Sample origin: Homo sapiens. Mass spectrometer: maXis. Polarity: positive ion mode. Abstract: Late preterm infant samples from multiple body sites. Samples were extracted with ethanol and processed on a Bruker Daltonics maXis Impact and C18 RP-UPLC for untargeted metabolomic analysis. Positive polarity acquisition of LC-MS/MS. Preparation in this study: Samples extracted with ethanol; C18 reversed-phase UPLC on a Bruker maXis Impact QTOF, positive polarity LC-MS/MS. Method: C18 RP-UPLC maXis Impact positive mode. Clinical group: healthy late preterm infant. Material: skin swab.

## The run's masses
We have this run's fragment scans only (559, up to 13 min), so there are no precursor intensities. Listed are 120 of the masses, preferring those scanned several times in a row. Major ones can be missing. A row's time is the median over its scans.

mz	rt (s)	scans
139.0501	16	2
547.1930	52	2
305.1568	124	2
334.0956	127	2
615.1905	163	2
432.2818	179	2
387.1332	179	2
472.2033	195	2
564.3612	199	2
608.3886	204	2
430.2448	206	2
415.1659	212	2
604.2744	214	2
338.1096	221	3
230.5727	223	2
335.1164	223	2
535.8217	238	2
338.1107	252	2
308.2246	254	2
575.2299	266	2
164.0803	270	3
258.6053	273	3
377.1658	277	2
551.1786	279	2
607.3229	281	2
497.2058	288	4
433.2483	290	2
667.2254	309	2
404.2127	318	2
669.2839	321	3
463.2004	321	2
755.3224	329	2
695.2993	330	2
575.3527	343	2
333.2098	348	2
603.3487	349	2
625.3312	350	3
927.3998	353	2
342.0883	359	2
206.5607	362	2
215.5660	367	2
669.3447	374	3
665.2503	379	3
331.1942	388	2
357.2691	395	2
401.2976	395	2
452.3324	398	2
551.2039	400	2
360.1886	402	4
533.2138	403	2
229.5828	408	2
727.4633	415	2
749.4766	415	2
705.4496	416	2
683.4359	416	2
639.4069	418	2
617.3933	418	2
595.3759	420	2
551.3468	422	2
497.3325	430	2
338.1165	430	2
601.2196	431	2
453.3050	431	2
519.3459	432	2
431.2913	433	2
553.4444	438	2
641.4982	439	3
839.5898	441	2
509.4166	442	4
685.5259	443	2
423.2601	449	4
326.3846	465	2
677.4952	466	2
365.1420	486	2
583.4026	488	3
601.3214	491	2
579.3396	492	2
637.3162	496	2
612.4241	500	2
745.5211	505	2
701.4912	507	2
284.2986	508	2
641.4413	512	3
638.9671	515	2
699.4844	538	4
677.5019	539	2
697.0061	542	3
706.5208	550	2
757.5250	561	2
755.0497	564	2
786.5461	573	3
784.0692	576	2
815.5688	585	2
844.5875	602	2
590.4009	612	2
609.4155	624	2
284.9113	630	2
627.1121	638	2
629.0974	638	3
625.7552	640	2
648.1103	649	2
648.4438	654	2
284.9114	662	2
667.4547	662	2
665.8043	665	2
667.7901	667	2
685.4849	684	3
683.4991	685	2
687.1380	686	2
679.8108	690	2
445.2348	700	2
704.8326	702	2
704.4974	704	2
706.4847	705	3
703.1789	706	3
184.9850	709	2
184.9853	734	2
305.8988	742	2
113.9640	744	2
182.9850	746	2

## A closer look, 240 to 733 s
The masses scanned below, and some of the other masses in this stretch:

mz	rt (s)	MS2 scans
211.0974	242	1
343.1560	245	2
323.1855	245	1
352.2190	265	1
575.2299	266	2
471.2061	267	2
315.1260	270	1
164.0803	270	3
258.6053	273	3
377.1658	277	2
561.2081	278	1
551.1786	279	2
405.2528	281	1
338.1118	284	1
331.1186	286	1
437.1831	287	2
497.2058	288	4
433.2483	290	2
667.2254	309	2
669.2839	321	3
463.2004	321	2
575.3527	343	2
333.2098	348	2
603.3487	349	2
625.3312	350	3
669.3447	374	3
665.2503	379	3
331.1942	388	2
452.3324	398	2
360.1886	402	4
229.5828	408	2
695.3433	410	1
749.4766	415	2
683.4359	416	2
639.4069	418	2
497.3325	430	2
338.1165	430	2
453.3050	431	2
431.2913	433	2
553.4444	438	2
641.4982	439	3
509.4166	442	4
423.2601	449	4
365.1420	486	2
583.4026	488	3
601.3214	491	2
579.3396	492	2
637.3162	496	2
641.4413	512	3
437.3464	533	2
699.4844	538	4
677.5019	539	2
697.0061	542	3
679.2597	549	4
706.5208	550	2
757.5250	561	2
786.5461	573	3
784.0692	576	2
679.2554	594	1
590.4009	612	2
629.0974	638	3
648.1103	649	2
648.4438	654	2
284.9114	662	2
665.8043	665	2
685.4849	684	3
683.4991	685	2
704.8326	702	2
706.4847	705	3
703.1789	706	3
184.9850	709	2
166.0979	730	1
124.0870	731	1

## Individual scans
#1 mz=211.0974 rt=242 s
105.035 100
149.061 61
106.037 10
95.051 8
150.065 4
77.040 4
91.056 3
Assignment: [M+H]+ of C11H14O4, probably 2-(2-Hydroxyethoxy)ethyl benzoate, O=C(OCCOCCO)c1ccccc1.
Peak assignments:
95.051 C6H7O+ (loss of C5H8O3)
105.035 C7H5O+ benzoyl
149.061 C9H9O2+ (*CCOC(=O)c1ccccc1)
Ranked candidates for C11H14O4 [M+H]+:
2-(2-Hydroxyethoxy)ethyl benzoate, O=C(OCCOCCO)c1ccccc1 75%
something else 25%

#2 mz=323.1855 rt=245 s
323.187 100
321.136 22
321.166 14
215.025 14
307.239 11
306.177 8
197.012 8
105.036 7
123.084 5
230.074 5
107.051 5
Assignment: Ion formula C16H28NaO5+; adduct and structure open. This scan alone may not settle the call.

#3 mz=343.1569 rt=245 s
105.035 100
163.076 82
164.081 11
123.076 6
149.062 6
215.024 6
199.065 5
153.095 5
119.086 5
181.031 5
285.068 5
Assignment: Tentatively Di(propylene glycol) dibenzoate, CC(COCC(C)OC(=O)c1ccccc1)OC(=O)c1ccccc1 (C20H22O5, [M+H]+). Class: Benzene and substituted derivatives.
Peak assignments:
105.035 C7H5O+
119.086 C9H11+
163.076 C10H11O2+ (loss of C10H12O3)
Ranked candidates for C20H22O5 [M+H]+:
Di(propylene glycol) dibenzoate, CC(COCC(C)OC(=O)c1ccccc1)OC(=O)c1ccccc1 59%
2-(2-benzoyloxypropoxy)propyl benzoate, CC(COC(=O)c1ccccc1)OCC(C)OC(=O)c1ccccc1 11%
3-(3-benzoyloxypropoxy)propyl benzoate, O=C(OCCCOCCCOC(=O)c1ccccc1)c1ccccc1 10%
2-(1-benzoyloxypropan-2-yloxy)propyl benzoate, CC(COC(=O)c1ccccc1)OC(C)COC(=O)c1ccccc1 9%
something else 11%

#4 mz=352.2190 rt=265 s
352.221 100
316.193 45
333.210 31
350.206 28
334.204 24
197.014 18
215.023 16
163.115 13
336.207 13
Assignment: Best ion formula, uncertain: C16H31N3NaO4+. This spectrum alone may not be enough to confirm it.

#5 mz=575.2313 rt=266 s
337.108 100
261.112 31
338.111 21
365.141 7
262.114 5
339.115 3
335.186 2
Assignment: C31H36NaO9+; most likely C31H36O9 as [M+Na]+. No structure assigned. This scan alone may not settle the call.

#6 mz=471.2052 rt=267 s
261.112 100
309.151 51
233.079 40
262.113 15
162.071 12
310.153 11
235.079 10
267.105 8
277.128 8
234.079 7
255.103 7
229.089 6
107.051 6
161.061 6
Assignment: Best ion formula, uncertain: C24H32NaO8+. This scan alone may not settle the call.
Peak assignments:
107.051 C7H7O+
161.061 C10H9O2+
235.079 C7H16NaO7+
309.151 C20H21O3+

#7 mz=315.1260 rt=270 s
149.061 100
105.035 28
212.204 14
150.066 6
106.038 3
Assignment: [M+H]+ of C18H18O5; probably Diethylene glycol dibenzoate, O=C(OCCOCCOC(=O)c1ccccc1)c1ccccc1 or a near isomer.
Peak assignments:
105.035 C7H5O+
149.061 C9H9O2+ (loss of C9H10O3)
Ranked candidates for C18H18O5 [M+H]+:
Diethylene glycol dibenzoate, O=C(OCCOCCOC(=O)c1ccccc1)c1ccccc1 48%
something else 52%

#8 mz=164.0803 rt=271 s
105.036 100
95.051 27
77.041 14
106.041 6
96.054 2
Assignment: Best ion formula, uncertain: C10H11O2+. The selected precursor is its M+1 isotope peak.

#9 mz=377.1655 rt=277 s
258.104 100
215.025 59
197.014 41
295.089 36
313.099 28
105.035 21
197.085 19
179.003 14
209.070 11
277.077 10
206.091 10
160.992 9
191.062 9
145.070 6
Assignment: Tentative formulas, best first: C18H25N4O3S+ 0.17. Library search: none.

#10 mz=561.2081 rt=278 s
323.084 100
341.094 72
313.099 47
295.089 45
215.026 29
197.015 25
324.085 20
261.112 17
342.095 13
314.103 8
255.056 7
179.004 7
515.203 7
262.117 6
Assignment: Tentative formulas, best first: C27H33N2O11+ 0.36. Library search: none.

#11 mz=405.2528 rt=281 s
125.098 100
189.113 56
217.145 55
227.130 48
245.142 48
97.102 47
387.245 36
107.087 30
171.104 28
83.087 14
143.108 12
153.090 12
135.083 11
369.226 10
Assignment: Best ion formula, uncertain: C20H37O8+.
Peak assignments:
83.087 C6H11+
97.102 C7H13+
107.087 C8H11+
125.098 C8H13O+
143.108 C8H15O2+
153.090 C9H13O2+
171.104 C9H15O3+
189.113 C9H17O4+
217.145 C11H21O4+ (loss of C9H16O4)
227.130 C12H19O4+ (loss of C8H18O4)
245.142 C12H21O5+ (loss of C8H16O3)
369.226 C20H33O6+ (loss of 2 H2O)

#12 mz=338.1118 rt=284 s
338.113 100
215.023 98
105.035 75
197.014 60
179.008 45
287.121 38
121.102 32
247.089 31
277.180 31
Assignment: Best ion formula, uncertain: C18H18NaO5+. The selected precursor is its M+1 isotope peak.

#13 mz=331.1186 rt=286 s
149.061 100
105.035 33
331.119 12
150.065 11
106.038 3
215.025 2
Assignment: C16H20NaO6+; most likely C16H20O6 as [M+Na]+. No structure assigned.
Peak assignments:
105.035 C7H5O+
149.061 C9H9O2+ (loss of C7H11NaO4)
331.119 C16H20NaO6+ (precursor)
Ranked candidates for C16H20O6 [M+Na]+:
2-[2-(2-prop-2-enoyloxyethoxy)ethoxy]ethyl benzoate, C=CC(=O)OCCOCCOCCOC(=O)c1ccccc1 9%
CCOC(=O)CC1(C2(c3ccccc3)OCCO2)OCCO1 8%
something else 83%

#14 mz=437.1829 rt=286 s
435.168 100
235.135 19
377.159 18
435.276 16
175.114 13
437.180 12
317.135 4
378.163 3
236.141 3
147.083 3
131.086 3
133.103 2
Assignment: Best ion formula, uncertain: C20H30NaO9+. This scan alone may not settle the call. Some main peaks are unassigned, so the spectrum may be mixed.

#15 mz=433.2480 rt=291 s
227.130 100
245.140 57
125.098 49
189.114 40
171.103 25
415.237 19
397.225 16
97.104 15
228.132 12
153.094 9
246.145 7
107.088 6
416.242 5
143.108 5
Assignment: Likely magnesium adduct ion: MgC18H39N3O5S+.

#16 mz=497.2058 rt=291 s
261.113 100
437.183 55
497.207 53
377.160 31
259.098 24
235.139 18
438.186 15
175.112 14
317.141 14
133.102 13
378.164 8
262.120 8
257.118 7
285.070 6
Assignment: Mass differences fit C2H4O2 to 437.183, C6H12O6 to 317.141. No confident formula. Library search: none.

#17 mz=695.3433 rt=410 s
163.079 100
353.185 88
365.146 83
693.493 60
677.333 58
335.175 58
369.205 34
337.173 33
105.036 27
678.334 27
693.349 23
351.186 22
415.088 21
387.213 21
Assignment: Formula only (level 4): C38H45F3N4O5, [M+H]+.
Peak assignments:
105.036 C4H6FO2+
163.079 C5H9F2N4+
677.333 C38H44F3N4O4+ (loss of H2O)

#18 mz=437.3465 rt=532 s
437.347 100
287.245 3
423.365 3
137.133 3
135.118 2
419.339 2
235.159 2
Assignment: Ion formula C30H45O2+; adduct and structure open. This scan alone may not settle the call.

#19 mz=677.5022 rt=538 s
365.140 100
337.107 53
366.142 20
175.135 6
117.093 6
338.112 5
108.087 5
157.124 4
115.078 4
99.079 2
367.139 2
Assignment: Best ion formula, uncertain: C37H70N2NaO7+. This scan alone may not settle the call.

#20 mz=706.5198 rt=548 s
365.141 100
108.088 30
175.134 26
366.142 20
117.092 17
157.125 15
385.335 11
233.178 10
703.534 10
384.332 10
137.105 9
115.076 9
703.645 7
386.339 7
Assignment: Best ion formula, uncertain: C41H73NO6P+. Another ion of the same compound would help confirm this.

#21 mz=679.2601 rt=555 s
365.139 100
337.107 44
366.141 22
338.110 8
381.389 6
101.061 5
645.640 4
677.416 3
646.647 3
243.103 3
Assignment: Tentative formulas, best first: C33H43O15+ 0.32. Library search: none.

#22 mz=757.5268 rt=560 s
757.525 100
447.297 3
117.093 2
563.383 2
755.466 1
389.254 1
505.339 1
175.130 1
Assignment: Best ion formula, uncertain: C42H75N2NaO6P+. Another ion of the same compound would help confirm this.

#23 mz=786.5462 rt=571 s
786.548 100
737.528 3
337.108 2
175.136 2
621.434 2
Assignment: Best ion formula, uncertain: C44H78NNaO7P+. Another ion of the same compound would help confirm this.

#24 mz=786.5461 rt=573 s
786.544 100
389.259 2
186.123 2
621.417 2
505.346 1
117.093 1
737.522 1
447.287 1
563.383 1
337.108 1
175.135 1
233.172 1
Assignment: Tentatively the lipid PC O-36:6 (C44H78NO7P, [M+Na]+). Another ion of the same compound would help confirm this.
Peak assignments:
117.093 C6H13O2+
786.544 C44H78NNaO7P+ (precursor)

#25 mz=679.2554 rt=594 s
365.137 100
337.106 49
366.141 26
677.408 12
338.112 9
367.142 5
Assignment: Tentative formulas, best first: C40H39O10+ 0.13. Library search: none.

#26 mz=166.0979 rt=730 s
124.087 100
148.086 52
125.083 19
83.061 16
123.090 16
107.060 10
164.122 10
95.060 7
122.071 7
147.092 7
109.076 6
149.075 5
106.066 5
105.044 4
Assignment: C8H12N3O+; most likely C8H11N3O as [M+H]+. No structure assigned.
Peak assignments:
83.061 C4H7N2+ (loss of C4H5NO)
95.060 C5H7N2+ (loss of C3H5NO)
105.044 C6H5N2+ (loss of C2H7NO)
106.066 C7H8N+ (loss of CH4N2O)
107.060 C6H7N2+ (loss of C2H5NO)
109.076 C6H9N2+ (loss of C2H3NO)
122.071 C6H8N3+ (loss of C2H4O)
124.087 C6H10N3+ (loss of C2H2O)
148.086 C8H10N3+ (loss of H2O)
Ranked candidates for C8H11N3O [M+H]+:
N-(2,5-dimethylpyrimidin-4-yl)acetamide, CC(=O)Nc1nc(C)ncc1C (in silico) 9%
CC(=O)Nc1cnc(C)nc1C (in silico) 4%
CC(=O)Nc1nc(C)cnc1C (in silico) 4%
something else 83%

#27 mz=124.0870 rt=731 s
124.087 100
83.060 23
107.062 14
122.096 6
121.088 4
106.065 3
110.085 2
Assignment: Ion formula C6H10N3+; adduct and structure open.
Peak assignments:
83.060 C4H7N2+ (loss of C2H3N)
107.062 C6H7N2+ (loss of NH3)
124.087 C6H10N3+ (precursor)

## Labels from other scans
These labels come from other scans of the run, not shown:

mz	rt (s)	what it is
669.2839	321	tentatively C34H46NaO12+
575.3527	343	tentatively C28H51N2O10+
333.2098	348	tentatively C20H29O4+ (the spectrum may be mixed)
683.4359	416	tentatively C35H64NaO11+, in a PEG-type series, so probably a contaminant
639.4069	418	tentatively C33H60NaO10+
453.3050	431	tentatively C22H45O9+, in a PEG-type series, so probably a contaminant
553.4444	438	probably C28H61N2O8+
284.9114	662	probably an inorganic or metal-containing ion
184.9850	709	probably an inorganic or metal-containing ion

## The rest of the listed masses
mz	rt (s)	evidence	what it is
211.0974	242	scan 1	likely 2-(2-Hydroxyethoxy)ethyl benzoate, C11H14O4 [M+H]+, usually a lab contaminant
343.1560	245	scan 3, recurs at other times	tentatively Di(propylene glycol) dibenzoate, C20H22O5 [M+H]+, usually a lab contaminant (perhaps background, or a peak's tail)
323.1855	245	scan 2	probably C16H28NaO5+
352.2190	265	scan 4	tentatively C16H31N3NaO4+
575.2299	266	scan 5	probably C31H36O9 [M+Na]+
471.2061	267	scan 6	tentatively C24H32NaO8+
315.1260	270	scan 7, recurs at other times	likely Diethylene glycol dibenzoate or an isomer, C18H18O5 [M+H]+, usually a lab contaminant (perhaps background, or a peak's tail)
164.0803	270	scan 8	perhaps an isotope peak of C10H11O2+
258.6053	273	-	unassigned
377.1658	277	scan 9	unassigned
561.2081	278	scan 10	unassigned
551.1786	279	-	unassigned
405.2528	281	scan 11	tentatively C20H37O8+
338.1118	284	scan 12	perhaps an isotope peak of C18H18NaO5+
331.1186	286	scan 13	probably C16H20O6 [M+Na]+
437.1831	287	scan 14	tentatively C20H30NaO9+ (the spectrum may be mixed)
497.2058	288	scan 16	unassigned
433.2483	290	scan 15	probably a magnesium adduct ion
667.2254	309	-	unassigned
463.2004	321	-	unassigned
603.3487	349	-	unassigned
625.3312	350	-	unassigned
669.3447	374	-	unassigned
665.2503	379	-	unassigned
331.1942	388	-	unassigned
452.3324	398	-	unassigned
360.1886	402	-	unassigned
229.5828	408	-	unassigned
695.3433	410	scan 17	probably C38H45F3N4O5 [M+H]+
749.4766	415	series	likely a PEG-type polymer or detergent, one of a series 44.026 Da apart in neutral mass
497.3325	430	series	likely a PEG-type polymer or detergent, one of a series 44.026 Da apart in neutral mass
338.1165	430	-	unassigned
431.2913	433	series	likely a PEG-type polymer or detergent, one of a series 44.026 Da apart in neutral mass
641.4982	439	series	likely a PEG-type polymer or detergent, one of a series 44.026 Da apart in neutral mass
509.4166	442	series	likely a PEG-type polymer or detergent, one of a series 44.026 Da apart in neutral mass
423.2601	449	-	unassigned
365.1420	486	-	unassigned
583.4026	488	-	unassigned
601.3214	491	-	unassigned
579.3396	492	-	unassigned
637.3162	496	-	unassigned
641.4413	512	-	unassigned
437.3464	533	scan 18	probably C30H45O2+
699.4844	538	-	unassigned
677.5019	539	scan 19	tentatively C37H70N2NaO7+
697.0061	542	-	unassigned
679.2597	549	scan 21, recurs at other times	unassigned (perhaps background, or a peak's tail)
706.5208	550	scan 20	tentatively C41H73NO6P+
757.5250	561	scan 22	tentatively C42H75N2NaO6P+
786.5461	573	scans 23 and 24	tentatively PC O-36:6, C44H78NO7P [M+Na]+
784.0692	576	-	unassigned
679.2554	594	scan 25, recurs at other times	unassigned (perhaps background, or a peak's tail)
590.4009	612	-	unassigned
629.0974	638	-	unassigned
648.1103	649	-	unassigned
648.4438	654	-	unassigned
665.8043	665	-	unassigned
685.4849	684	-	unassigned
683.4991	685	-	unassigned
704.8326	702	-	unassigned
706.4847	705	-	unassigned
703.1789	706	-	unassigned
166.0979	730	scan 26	probably C8H11N3O [M+H]+
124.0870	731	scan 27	C6H10N3+